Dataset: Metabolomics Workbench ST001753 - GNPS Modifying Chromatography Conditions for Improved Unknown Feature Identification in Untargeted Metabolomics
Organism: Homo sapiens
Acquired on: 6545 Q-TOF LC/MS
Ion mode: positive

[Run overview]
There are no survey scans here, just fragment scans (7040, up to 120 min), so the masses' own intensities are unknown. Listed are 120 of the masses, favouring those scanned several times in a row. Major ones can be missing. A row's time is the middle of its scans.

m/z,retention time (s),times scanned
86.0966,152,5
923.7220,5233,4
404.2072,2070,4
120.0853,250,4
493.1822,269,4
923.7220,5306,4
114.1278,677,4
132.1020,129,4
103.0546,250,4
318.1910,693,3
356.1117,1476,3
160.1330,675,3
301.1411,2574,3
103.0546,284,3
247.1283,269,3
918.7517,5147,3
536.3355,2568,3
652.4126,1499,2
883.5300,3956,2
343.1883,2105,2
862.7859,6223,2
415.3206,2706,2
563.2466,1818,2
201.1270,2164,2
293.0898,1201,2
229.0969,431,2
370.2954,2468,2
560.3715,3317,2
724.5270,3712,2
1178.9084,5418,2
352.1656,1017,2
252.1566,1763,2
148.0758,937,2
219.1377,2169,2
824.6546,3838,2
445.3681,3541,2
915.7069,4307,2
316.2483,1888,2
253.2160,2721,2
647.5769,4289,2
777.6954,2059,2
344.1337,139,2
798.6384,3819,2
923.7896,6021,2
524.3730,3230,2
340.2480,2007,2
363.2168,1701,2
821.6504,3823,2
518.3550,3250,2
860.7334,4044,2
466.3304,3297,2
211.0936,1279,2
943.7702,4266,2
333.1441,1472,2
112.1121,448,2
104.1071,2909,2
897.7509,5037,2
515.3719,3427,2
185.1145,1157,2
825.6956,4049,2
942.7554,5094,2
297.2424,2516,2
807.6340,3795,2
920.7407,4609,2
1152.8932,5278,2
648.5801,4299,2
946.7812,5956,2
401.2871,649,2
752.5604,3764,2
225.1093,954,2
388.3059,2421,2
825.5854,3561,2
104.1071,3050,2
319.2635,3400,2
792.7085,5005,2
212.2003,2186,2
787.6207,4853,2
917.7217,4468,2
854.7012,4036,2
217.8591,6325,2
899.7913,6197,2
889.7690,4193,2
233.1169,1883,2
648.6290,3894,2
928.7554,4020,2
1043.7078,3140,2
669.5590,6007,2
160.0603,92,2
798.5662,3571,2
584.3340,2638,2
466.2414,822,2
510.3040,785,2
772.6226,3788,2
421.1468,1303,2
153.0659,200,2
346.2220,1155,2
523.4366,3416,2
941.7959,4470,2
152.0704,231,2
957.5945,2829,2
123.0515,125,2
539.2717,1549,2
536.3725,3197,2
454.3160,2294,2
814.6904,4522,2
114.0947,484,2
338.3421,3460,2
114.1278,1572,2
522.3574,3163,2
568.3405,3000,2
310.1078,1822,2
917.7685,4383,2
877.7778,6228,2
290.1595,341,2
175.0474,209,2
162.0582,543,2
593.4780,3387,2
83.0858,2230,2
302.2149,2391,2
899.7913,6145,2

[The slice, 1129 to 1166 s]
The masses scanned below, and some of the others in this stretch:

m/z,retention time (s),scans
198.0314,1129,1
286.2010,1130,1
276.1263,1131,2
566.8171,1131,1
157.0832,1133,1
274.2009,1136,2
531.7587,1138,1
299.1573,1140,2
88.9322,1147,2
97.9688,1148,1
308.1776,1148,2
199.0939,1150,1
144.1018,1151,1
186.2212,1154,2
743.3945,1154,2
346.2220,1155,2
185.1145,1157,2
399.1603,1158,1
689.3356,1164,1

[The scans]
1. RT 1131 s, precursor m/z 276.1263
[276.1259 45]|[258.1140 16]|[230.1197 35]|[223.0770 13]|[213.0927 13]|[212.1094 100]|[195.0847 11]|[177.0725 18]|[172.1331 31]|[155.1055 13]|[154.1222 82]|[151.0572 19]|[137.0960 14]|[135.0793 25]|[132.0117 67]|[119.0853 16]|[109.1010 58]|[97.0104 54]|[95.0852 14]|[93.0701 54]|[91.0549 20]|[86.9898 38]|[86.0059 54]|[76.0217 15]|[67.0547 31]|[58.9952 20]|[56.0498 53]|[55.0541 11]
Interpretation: Tentatively 2-(7-carboxyheptyl)-1,3-thiazolidine-4-carboxylic acid, O=C(O)CCCCCCCC1NC(C(=O)O)CS1 (C12H21NO4S, [M+H]+). Class: Carboxylic acids and derivatives.
Possible structures for C12H21NO4S [M+H]+ (probability): 2-(7-carboxyheptyl)-1,3-thiazolidine-4-carboxylic acid, O=C(O)CCCCCCCC1NC(C(=O)O)CS1: 0.67; something else: 0.33
Assigned peaks: 55.0541 C4H7+; 56.0498 C3H6N+; 58.9952 C2H3S+; 67.0547 C5H7+; 76.0217 C2H6NS+; 86.0059 C3H4NS+; 86.9898 C3H3OS+; 91.0549 C7H7+; 93.0701 C7H9+; 95.0852 C7H11+; 97.0104 C5H5S+; 109.1010 C8H13+; 119.0853 C9H11+; 132.0117 C4H6NO2S+; 135.0793 C9H11O+; 137.0960 C9H13O+; 151.0572 C9H11S+; 154.1222 C9H16NO+; 155.1055 C9H15O2+; 172.1331 C9H18NO2+; 177.0725 C11H13S+; 212.1094 C11H18NOS+ (CH2O2 + H2O lost); 230.1197 C11H20NO2S+ (CH2O2 lost); 276.1259 precursor

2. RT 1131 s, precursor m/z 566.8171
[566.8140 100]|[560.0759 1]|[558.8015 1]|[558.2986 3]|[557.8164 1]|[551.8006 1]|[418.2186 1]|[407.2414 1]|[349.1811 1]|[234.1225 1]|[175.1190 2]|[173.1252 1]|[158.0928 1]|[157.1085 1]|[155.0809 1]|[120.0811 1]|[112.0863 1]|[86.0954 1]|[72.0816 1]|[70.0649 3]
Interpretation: By mass alone: 120.0811 C8H10N+, 112.0863 C5H10N3+, 70.0649 C4H8N+. Commonly read as 120.0811 (phenylalanine immonium), 70.0649 (proline immonium), though other structures fit. No confident formula. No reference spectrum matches.

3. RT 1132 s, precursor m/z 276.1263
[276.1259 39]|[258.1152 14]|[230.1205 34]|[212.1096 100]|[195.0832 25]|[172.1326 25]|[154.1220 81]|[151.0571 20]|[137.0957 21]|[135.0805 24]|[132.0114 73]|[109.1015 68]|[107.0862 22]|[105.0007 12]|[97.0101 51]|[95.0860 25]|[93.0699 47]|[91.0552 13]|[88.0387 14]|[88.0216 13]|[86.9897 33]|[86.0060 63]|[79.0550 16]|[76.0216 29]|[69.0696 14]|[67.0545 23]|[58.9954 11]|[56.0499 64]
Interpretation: Tentatively 2-(7-carboxyheptyl)-1,3-thiazolidine-4-carboxylic acid, O=C(O)CCCCCCCC1NC(C(=O)O)CS1 (C12H21NO4S, [M+H]+). Class: Carboxylic acids and derivatives.
Possible structures for C12H21NO4S [M+H]+ (probability): 2-(7-carboxyheptyl)-1,3-thiazolidine-4-carboxylic acid, O=C(O)CCCCCCCC1NC(C(=O)O)CS1: 0.68; something else: 0.32
Assigned peaks: 56.0499 C3H6N+; 58.9954 C2H3S+; 67.0545 C5H7+; 69.0696 C5H9+; 76.0216 C2H6NS+; 79.0550 C6H7+; 86.0060 C3H4NS+; 86.9897 C3H3OS+; 88.0216 C3H6NS+; 88.0387 C3H6NO2+; 93.0699 C7H9+; 95.0860 C7H11+; 97.0101 C5H5S+; 105.0007 C3H5O2S+; 107.0862 C8H11+; 109.1015 C8H13+; 132.0114 C4H6NO2S+; 135.0805 C9H11O+; 137.0957 C9H13O+; 151.0571 C9H11S+; 154.1220 C9H16NO+; 172.1326 C9H18NO2+; 195.0832 C11H15OS+; 212.1096 C11H18NOS+ (CH2O2 + H2O lost); 230.1205 C11H20NO2S+ (CH2O2 lost); 258.1152 C12H20NO3S+ (H2O lost); 276.1259 precursor

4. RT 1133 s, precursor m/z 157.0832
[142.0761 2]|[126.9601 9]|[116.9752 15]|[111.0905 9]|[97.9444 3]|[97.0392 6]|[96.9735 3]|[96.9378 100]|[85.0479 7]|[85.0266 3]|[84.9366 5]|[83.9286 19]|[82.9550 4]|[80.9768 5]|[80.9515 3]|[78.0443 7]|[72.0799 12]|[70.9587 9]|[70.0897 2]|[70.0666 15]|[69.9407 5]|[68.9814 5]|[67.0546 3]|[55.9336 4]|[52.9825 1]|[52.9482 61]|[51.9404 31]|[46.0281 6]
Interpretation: Likely inorganic or metal-containing ion.

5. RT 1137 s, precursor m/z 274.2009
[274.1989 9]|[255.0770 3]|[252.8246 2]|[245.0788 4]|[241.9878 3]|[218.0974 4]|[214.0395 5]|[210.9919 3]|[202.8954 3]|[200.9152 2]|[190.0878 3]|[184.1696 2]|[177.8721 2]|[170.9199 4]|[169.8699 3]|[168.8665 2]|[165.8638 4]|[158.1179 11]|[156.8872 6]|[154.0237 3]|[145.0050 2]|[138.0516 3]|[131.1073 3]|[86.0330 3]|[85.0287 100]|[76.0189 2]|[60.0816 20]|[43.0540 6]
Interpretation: Tentatively the lipid CAR 7:0 (C14H27NO4, [M+H]+).
Assigned peaks: 43.0540 C3H7+; 60.0816 C3H10N+; 85.0287 C4H5O2+; 158.1179 C8H16NO2+; 274.1989 precursor

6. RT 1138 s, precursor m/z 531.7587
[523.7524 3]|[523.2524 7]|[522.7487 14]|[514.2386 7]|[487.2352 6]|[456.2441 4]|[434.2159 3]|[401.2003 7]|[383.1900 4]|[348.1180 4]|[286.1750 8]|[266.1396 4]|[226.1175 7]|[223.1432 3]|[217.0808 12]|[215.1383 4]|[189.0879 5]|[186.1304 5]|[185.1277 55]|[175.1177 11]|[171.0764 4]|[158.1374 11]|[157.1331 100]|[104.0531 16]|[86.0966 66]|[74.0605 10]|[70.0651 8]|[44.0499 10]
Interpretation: By mass alone: 157.1331 C8H17N2O+, 86.0966 C5H12N+, 74.0605 C3H8NO+, 70.0651 C4H8N+, 44.0499 C2H6N+. Commonly read as 86.0966 (leucine or isoleucine immonium), though other structures fit. No confident formula. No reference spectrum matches.

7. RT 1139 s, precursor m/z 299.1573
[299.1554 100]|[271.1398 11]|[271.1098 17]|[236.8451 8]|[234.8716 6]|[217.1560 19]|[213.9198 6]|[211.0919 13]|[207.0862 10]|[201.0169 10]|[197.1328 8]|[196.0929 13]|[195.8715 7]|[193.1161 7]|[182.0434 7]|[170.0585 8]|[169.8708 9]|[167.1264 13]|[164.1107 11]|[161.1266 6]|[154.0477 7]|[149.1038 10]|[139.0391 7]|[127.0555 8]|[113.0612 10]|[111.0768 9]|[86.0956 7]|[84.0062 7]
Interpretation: By mass alone: 86.0956 C5H12N+. Commonly read as 86.0956 (leucine or isoleucine immonium), though other structures fit. No confident formula. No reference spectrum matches.

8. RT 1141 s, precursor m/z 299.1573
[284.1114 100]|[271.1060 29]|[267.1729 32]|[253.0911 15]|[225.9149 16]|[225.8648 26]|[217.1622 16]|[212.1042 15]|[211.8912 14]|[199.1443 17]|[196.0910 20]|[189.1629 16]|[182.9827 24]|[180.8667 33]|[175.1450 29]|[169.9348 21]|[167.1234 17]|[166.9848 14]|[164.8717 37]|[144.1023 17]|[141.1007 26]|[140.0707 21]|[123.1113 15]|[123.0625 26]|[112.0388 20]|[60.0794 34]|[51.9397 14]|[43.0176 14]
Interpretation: By mass alone: 144.1023 C7H14NO2+, 43.0176 C2H3O+. No confident formula. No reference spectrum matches.

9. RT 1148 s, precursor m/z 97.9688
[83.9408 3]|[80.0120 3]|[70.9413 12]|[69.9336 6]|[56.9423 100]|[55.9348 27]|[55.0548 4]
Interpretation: Likely inorganic or metal-containing ion.

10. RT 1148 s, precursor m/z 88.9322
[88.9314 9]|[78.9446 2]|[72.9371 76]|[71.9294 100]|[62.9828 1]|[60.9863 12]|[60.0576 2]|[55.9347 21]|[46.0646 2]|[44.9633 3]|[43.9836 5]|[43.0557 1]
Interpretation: Likely inorganic or metal-containing ion.

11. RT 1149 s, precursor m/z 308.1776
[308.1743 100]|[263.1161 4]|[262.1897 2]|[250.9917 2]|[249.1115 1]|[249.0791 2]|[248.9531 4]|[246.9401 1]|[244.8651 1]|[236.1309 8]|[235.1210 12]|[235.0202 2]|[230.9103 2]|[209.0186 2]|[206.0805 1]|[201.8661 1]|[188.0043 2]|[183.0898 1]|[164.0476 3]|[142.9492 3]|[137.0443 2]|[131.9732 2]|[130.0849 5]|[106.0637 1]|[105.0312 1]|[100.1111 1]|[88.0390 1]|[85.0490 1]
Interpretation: By mass alone: 100.1111 C6H14N+, 88.0390 C3H6NO2+. No confident formula. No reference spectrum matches.

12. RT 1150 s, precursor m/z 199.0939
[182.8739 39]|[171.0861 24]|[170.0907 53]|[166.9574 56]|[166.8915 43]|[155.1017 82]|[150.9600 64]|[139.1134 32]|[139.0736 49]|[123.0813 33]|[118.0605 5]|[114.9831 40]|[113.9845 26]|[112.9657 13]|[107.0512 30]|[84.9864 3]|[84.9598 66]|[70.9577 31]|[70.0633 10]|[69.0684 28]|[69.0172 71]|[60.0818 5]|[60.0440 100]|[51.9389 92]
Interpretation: Neutral losses: C2H4O2 to 139.0736. By mass alone: 60.0440 C2H6NO+. No confident formula. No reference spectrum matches.

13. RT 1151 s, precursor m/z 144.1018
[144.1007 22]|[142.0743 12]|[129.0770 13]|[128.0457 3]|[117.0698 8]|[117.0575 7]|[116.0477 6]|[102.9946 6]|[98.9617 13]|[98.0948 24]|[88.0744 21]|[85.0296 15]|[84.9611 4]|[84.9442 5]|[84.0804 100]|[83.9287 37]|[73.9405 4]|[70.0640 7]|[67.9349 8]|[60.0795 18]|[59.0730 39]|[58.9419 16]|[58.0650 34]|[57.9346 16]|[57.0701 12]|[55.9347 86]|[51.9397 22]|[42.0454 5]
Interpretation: Ion formula C7H14NO2+; adduct and structure open.

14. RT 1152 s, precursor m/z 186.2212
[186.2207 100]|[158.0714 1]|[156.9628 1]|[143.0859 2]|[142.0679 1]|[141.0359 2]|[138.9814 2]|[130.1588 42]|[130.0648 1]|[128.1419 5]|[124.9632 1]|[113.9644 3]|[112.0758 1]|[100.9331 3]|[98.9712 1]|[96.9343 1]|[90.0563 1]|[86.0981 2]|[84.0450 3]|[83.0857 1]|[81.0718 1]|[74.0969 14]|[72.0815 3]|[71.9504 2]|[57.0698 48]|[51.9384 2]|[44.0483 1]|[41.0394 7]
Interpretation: Ion formula probably C12H28N+. The call may need more than this one scan.
Assigned peaks: 41.0394 C3H5+; 57.0698 C4H9+; 72.0815 C4H10N+; 74.0969 C4H12N+; 130.1588 C8H20N+ (C4H8 lost); 186.2207 precursor

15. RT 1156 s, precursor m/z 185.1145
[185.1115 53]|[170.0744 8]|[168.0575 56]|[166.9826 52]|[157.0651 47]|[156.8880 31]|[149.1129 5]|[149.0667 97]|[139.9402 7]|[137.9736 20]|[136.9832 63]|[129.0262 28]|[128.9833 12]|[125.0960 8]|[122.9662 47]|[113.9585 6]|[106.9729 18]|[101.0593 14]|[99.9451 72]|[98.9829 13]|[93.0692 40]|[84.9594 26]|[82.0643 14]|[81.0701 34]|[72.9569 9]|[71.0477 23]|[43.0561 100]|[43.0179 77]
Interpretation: By mass alone: 93.0692 C7H9+. No confident formula. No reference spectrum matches.

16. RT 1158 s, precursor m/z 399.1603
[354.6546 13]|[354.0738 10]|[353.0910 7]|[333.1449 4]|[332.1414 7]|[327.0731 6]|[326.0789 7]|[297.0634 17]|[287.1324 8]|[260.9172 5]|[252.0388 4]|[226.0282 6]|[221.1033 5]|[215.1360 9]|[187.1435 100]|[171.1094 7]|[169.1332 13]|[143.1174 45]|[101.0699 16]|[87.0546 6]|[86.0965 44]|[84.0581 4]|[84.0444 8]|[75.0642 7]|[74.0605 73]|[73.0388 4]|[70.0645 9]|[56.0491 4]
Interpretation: By mass alone: 169.1332 C9H17N2O+, 101.0699 C4H9N2O+, 87.0546 C3H7N2O+, 86.0965 C5H12N+, 84.0444 C4H6NO+, 74.0605 C3H8NO+, 70.0645 C4H8N+. Commonly read as 86.0965 (leucine or isoleucine immonium), though other structures fit. Formula candidates: C14H27N2O11+, score 0.29. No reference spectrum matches.

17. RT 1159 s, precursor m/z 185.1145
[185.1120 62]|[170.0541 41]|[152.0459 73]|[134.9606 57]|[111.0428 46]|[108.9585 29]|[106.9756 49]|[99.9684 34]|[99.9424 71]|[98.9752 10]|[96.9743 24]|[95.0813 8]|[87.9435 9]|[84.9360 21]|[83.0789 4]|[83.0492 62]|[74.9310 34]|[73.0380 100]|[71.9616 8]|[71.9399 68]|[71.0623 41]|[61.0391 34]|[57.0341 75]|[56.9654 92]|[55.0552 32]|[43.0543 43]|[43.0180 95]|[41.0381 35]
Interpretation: By mass alone: 43.0543 C3H7+. No confident formula. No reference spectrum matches.

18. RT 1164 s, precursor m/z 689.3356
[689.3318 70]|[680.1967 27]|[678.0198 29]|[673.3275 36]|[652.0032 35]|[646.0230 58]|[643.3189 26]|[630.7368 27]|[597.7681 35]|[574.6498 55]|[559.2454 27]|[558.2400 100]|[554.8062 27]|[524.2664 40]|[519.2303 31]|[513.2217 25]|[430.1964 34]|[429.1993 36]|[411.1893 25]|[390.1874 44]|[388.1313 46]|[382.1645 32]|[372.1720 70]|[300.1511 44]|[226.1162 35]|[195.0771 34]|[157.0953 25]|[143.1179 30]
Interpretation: By mass alone: 143.1179 C7H15N2O+. No confident formula. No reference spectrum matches.

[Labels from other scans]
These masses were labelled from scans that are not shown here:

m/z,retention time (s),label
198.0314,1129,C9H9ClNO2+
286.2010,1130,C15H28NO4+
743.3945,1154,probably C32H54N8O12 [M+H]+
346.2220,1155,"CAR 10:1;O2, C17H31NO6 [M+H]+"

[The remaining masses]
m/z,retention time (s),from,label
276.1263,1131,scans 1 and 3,"tentatively 2-(7-carboxyheptyl)-1,3-thiazolidine-4-carboxylic acid, C12H21NO4S [M+H]+"
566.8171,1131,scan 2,unknown
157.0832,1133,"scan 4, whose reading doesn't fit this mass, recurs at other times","unknown (perhaps background, or a peak's tail)"
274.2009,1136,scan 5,"tentatively CAR 7:0, C14H27NO4 [M+H]+"
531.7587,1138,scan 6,unknown
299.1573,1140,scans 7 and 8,unknown
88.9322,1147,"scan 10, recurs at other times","probably an inorganic or metal-containing ion (perhaps background, or a peak's tail)"
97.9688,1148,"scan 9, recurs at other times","probably an inorganic or metal-containing ion (perhaps background, or a peak's tail)"
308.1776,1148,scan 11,unknown
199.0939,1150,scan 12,unknown
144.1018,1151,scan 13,probably C7H14NO2+
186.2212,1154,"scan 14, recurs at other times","tentatively C12H28N+ (perhaps background, or a peak's tail)"
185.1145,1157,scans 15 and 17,unknown
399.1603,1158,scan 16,unknown
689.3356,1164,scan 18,unknown